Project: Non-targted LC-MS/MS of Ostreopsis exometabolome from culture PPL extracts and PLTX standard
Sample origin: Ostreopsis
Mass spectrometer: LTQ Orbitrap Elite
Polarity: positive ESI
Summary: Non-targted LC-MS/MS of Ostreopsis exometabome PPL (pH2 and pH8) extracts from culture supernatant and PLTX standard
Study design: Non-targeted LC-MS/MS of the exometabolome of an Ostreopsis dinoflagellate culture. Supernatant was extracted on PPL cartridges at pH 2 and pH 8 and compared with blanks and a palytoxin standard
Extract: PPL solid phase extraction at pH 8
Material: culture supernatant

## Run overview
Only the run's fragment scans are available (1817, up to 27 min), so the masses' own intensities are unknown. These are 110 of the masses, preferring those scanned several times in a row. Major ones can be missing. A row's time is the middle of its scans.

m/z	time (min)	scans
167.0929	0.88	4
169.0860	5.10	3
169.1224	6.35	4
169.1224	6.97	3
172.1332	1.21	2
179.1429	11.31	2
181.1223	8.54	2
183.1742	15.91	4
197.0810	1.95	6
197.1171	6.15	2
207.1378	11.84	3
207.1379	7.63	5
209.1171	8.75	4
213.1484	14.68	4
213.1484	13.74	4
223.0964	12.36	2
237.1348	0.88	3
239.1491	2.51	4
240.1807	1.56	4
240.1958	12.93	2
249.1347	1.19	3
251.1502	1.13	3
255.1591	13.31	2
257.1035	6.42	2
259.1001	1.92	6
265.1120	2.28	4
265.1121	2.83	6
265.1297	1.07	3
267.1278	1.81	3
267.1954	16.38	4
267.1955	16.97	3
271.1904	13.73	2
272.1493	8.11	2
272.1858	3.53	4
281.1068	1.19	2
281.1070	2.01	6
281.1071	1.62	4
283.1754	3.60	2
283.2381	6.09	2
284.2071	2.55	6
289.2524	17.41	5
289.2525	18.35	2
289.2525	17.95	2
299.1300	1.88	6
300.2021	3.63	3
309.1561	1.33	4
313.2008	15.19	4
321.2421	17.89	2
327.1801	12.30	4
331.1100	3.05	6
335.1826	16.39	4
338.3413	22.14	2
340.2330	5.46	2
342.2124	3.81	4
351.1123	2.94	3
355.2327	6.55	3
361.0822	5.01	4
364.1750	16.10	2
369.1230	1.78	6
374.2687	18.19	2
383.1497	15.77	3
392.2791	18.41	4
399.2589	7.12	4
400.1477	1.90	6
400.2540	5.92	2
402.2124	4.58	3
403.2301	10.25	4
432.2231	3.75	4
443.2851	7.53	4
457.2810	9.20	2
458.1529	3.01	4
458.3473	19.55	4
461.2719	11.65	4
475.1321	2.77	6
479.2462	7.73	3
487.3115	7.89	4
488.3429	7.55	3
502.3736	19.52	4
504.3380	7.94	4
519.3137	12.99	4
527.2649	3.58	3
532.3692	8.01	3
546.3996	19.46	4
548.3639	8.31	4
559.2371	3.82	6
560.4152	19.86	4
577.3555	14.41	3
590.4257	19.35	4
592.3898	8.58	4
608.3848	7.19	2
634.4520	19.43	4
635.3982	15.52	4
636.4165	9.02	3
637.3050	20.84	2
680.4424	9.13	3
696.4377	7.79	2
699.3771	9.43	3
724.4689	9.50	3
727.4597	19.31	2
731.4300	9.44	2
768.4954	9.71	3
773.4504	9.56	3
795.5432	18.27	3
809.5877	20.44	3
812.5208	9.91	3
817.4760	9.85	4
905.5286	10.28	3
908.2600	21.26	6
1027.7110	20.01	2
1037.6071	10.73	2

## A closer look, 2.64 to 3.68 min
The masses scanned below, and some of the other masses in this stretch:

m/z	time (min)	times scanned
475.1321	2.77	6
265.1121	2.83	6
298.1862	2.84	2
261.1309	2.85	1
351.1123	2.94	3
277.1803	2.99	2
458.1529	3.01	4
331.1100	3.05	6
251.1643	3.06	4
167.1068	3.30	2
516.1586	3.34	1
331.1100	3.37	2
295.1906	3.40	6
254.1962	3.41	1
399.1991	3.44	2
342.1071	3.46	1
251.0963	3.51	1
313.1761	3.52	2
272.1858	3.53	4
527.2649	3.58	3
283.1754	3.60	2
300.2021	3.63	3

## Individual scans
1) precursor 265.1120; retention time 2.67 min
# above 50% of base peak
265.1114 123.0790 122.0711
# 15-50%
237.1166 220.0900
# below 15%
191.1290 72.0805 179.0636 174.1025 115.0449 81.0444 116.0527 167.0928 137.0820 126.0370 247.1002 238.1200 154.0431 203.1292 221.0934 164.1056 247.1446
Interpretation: Assigned product ions: 237.1166 C11H17N4S+, 122.0711 C6H8N3+. The ion is C12H17N4OS+. (p = 0.93)

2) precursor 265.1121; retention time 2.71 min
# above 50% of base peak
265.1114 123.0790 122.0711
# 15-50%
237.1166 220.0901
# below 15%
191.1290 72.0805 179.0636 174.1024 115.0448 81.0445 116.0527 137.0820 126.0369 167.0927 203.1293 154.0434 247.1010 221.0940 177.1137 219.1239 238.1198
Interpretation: Assigned product ions: 237.1166 C11H17N4S+, 122.0711 C6H8N3+. The ion is C12H17N4OS+. (p = 0.93)

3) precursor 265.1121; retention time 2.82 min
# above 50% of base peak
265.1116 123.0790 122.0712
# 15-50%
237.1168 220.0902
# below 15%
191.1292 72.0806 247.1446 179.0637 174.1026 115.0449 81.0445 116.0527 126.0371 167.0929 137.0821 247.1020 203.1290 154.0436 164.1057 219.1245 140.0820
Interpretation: The ion is C12H17N4OS+. (p = 0.93)

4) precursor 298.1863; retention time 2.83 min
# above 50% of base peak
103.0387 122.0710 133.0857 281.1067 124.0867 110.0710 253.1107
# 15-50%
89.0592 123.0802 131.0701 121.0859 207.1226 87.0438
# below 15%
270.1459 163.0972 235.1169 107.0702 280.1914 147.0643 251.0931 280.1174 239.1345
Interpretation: Ion C12H28NO7+, likely [M+NH4]+ of C12H24O7; structure open. (p = 0.90).
Possible structures for C12H24O7 [M+NH4]+ (probability):
  CCOC(=O)COCCOCCOCCOCCO, p=0.18
  none of these, p=0.82

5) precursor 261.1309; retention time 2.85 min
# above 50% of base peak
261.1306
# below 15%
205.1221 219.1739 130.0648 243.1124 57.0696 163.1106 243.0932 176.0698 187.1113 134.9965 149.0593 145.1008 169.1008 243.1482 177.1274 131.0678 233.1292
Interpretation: The ion is C10H22NaO6+. Another ion of the same compound would help confirm this.

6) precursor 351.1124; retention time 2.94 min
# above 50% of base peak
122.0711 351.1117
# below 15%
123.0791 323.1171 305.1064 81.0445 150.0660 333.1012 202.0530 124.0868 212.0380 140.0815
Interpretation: Fragments: 323.1171 C14H19N4O3S+, 122.0711 C6H8N3+. Best ion formula, uncertain: C15H19N4O4S+. (p = 0.81)

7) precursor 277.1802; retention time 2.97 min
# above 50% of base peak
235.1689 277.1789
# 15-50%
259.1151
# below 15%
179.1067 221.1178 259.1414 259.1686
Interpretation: Mass differences fit C2H2O to 235.1689. Assigned product ions: 235.1689 C15H23O2+, 179.1067 C11H15O2+. Ion C17H25O3+, likely [M+H]+ of C17H24O3; structure open. (p = 0.70).
Possible structures for C17H24O3 [M+H]+ (probability):
  (3,6-ditert-butyl-2-formylphenyl) acetate, CC(=O)Oc1c(C(C)(C)C)ccc(C(C)(C)C)c1C=O, p=0.09
  (2,6-ditert-butyl-4-formylphenyl) acetate, CC(=O)Oc1c(C(C)(C)C)cc(C=O)cc1C(C)(C)C, p=0.04
  CC(=O)OC=C1C=C(C(C)(C)C)C(=O)C(C(C)(C)C)=C1, p=0.03
  none of these, p=0.84

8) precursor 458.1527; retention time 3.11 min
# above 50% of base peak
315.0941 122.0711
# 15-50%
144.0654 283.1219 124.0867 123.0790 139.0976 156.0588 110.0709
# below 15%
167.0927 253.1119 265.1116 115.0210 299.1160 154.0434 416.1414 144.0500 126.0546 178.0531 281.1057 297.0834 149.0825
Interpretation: Fragments: 315.0941 C12H19N4O2S2+, 283.1219 C12H19N4O2S+, 144.0654 C6H10NO3+, 139.0976 C6H11N4+, 124.0867 C6H10N3+, 122.0711 C6H8N3+. Best ion formula, uncertain: C18H28N5O5S2+. (p = 0.54)

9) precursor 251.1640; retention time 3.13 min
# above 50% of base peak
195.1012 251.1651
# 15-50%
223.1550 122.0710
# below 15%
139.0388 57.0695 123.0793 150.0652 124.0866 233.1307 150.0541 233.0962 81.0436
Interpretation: Mass differences fit C4H8 to 195.1012. Best ion formula, uncertain: C15H23O3+. This spectrum alone may not be enough to confirm it. (p = 0.83).
Possible structures for C15H22O3 [M+H]+ (probability):
  3,5-Di-Tert-Butyl-4-Hydroxybenzoic Acid, CC(C)(C)c1cc(C(=O)O)cc(C(C)(C)C)c1O, p=0.20
  none of these, p=0.80

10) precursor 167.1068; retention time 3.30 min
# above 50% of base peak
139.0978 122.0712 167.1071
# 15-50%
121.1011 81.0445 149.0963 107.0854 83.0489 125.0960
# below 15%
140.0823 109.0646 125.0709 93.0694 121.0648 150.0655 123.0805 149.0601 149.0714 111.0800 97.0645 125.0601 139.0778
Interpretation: Mass differences fit H2O to 149.0963, C2H2O to 125.0960, CH2O2 to 121.1011, C2H4O2 to 107.0854. Assigned product ions: 149.0963 C10H13O+, 121.1011 C9H13+, 107.0854 C8H11+. Ion C10H15O2+, likely [M+H]+ of C10H14O2; structure open.

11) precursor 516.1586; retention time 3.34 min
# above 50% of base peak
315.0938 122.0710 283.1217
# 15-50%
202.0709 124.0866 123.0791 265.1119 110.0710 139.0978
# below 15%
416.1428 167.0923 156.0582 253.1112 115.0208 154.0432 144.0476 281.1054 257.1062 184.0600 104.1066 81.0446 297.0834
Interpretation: Small ions: 167.0923 C7H11N4O+, 139.0978 C6H11N4+, 124.0866 C6H10N3+, 122.0710 C6H8N3+, 110.0710 C5H8N3+. Commonly read as 110.0710 (histidine immonium), though other structures fit.

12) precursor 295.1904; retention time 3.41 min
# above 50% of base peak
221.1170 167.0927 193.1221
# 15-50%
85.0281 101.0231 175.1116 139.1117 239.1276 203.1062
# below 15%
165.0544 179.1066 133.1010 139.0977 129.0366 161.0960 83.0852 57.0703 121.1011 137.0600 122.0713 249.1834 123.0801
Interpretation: Mass differences fit C4H8 to 239.1276. Assigned product ions: 221.1170 C13H17O3+, 193.1221 C12H17O2+, 101.0231 C4H5O3+, 85.0281 C4H5O2+. Ion C17H27O4+, likely [M+H]+ of C17H26O4; structure open. (p = 0.82)

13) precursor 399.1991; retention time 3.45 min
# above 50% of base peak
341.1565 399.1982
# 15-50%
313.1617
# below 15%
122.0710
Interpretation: Fragment formulas: 341.1565 C15H26NaO7+, 313.1617 C14H26NaO6+. Best ion formula, uncertain: C18H32NaO8+. (p = 0.57)

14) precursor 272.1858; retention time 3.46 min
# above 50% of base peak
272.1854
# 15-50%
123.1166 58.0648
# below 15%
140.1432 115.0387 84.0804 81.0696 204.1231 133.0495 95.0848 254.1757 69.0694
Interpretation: Ion C14H26NO4+, likely [M+H]+ of C14H25NO4; structure open. (p = 0.96).
Possible structures for C14H25NO4 [M+H]+ (probability):
  COC(=O)CCC(=O)OC1CC(C)(C)NC(C)(C)C1, p=0.25
  CC1(C)CC(OC(=O)CCCC(=O)O)CC(C)(C)N1, p=0.23
  CC(CC(=O)OC1CC(C)(C)NC(C)(C)C1)C(=O)O, p=0.04
  none of these, p=0.48

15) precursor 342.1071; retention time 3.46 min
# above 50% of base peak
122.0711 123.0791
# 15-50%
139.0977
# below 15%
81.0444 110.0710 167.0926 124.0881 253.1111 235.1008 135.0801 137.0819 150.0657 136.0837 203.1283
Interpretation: Small ions: 139.0977 C6H11N4+, 122.0711 C6H8N3+, 110.0710 C5H8N3+, 81.0444 C4H5N2+.

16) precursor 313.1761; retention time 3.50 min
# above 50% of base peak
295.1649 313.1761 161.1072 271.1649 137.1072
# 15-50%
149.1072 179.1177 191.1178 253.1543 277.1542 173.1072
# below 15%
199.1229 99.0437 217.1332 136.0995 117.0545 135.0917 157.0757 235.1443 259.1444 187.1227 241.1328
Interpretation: Assigned ions: 295.1649 C15H23N2O4+, 161.1072 C10H13N2+. Ion C15H25N2O5+, likely [M+H]+ of C15H24N2O5; structure open. (p = 0.99). Class: Benzene and substituted derivatives.
Possible structures for C15H24N2O5 [M+H]+ (probability):
  CC(=O)Nc1cc(C)c(C)cc1NCC(O)C(O)C(O)CO (in silico), p=0.21
  none of these, p=0.79

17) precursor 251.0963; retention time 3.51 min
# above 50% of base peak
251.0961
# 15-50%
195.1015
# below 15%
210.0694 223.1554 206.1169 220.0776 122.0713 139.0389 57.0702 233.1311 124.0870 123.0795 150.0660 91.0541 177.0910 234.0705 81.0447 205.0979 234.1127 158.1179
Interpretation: Small ions: 122.0713 C6H8N3+, 57.0702 C4H9+.

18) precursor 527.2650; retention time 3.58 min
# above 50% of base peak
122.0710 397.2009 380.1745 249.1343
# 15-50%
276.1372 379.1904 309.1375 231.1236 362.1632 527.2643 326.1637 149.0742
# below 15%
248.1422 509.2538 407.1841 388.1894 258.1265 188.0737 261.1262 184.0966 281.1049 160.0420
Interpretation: Peaks explained: 397.2009 C17H29N6O3S+, 380.1745 C17H26N5O3S+, 309.1375 C14H21N4O2S+, 249.1343 C12H17N4O2+, 231.1236 C12H15N4O+, 122.0710 C6H8N3+. Ion C23H39N6O6S+, likely [M+H]+ of C23H38N6O6S; structure open. (p = 0.95).
Possible structures for C23H38N6O6S [M+H]+ (probability):
  CC(=C(CCO)SCCNC(=O)CCNC(=O)C(O)C(C)(C)CO)N(C=O)Cc1cnc(C)nc1N (in silico), p=0.10
  none of these, p=0.90

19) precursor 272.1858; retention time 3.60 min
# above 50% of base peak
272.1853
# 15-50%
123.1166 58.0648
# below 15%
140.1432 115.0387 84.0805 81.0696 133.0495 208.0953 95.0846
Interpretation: Peaks explained: 123.1166 C9H15+, 58.0648 C3H8N+. Ion C14H26NO4+, likely [M+H]+ of C14H25NO4; structure open. (p = 0.97). Class: Fatty Acyls.
Possible structures for C14H25NO4 [M+H]+ (probability):
  COC(=O)CCC(=O)OC1CC(C)(C)NC(C)(C)C1, p=0.25
  CC1(C)CC(OC(=O)CCCC(=O)O)CC(C)(C)N1, p=0.23
  CC(CC(=O)OC1CC(C)(C)NC(C)(C)C1)C(=O)O, p=0.04
  none of these, p=0.48

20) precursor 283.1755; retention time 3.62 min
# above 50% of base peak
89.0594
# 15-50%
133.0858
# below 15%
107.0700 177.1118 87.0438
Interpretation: Fragments: 133.0858 C6H13O3+, 89.0594 C4H9O2+. Hexaethylene glycol, C12H26O7, [M+H]+, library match (level 2). SMILES C(CO)OCCOCCOCCOCCOCCO. Class: Organic oxygen compounds / Organooxygen compounds.

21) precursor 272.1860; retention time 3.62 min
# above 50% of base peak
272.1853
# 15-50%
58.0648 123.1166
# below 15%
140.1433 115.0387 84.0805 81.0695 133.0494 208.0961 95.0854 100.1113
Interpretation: Assigned product ions: 123.1166 C9H15+, 58.0648 C3H8N+. Ion C14H26NO4+, likely [M+H]+ of C14H25NO4; structure open. (p = 0.97). Class: Fatty Acyls.
Possible structures for C14H25NO4 [M+H]+ (probability):
  COC(=O)CCC(=O)OC1CC(C)(C)NC(C)(C)C1, p=0.25
  CC1(C)CC(OC(=O)CCCC(=O)O)CC(C)(C)N1, p=0.23
  CC(CC(=O)OC1CC(C)(C)NC(C)(C)C1)C(=O)O, p=0.04
  none of these, p=0.48

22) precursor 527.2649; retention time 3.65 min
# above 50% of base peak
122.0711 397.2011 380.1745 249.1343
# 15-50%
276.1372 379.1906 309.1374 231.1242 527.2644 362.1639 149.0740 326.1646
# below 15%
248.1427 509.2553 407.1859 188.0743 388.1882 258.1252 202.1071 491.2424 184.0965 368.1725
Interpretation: Assigned product ions: 397.2011 C17H29N6O3S+, 380.1745 C17H26N5O3S+, 122.0711 C6H8N3+. Ion C23H39N6O6S+, likely [M+H]+ of C23H38N6O6S; structure open. (p = 0.95).
Possible structures for C23H38N6O6S [M+H]+ (probability):
  CC(=C(CCO)SCCNC(=O)CCNC(=O)C(O)C(C)(C)CO)N(C=O)Cc1cnc(C)nc1N (in silico), p=0.10
  none of these, p=0.90

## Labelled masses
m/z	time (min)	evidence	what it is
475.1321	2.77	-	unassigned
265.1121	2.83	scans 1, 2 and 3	C12H17N4OS+
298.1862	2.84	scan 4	probably C12H24O7 [M+NH4]+
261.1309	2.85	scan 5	probably C10H22NaO6+
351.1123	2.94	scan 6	tentatively C15H19N4O4S+
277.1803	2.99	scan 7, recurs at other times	probably C17H24O3 [M+H]+ (perhaps background, or a peak's tail)
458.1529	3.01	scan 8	tentatively C18H28N5O5S2+
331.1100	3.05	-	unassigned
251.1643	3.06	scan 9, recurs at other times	tentatively C15H23O3+ (perhaps background, or a peak's tail)
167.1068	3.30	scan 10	probably C10H14O2 [M+H]+
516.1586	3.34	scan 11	unassigned
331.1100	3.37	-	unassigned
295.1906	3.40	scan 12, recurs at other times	probably C17H26O4 [M+H]+ (perhaps background, or a peak's tail)
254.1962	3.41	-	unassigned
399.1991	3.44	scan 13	tentatively C18H32NaO8+
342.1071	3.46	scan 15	unassigned
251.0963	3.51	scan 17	unassigned
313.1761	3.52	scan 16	probably C15H24N2O5 [M+H]+
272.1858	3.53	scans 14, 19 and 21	probably C14H25NO4 [M+H]+
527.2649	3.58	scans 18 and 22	probably C23H38N6O6S [M+H]+
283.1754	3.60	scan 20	putatively Hexaethylene glycol, C12H26O7 [M+H]+, usually a lab contaminant
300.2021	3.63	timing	probably [M+NH4]+ of the molecule that gives 283.1754 (putatively Hexaethylene glycol), usually a lab contaminant

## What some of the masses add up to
- At 3.60 min, 2 masses probably come from one molecule, putatively Hexaethylene glycol (C12H26O7), usually a lab contaminant: 283.1754 [M+H]+ and 300.2021 [M+NH4]+.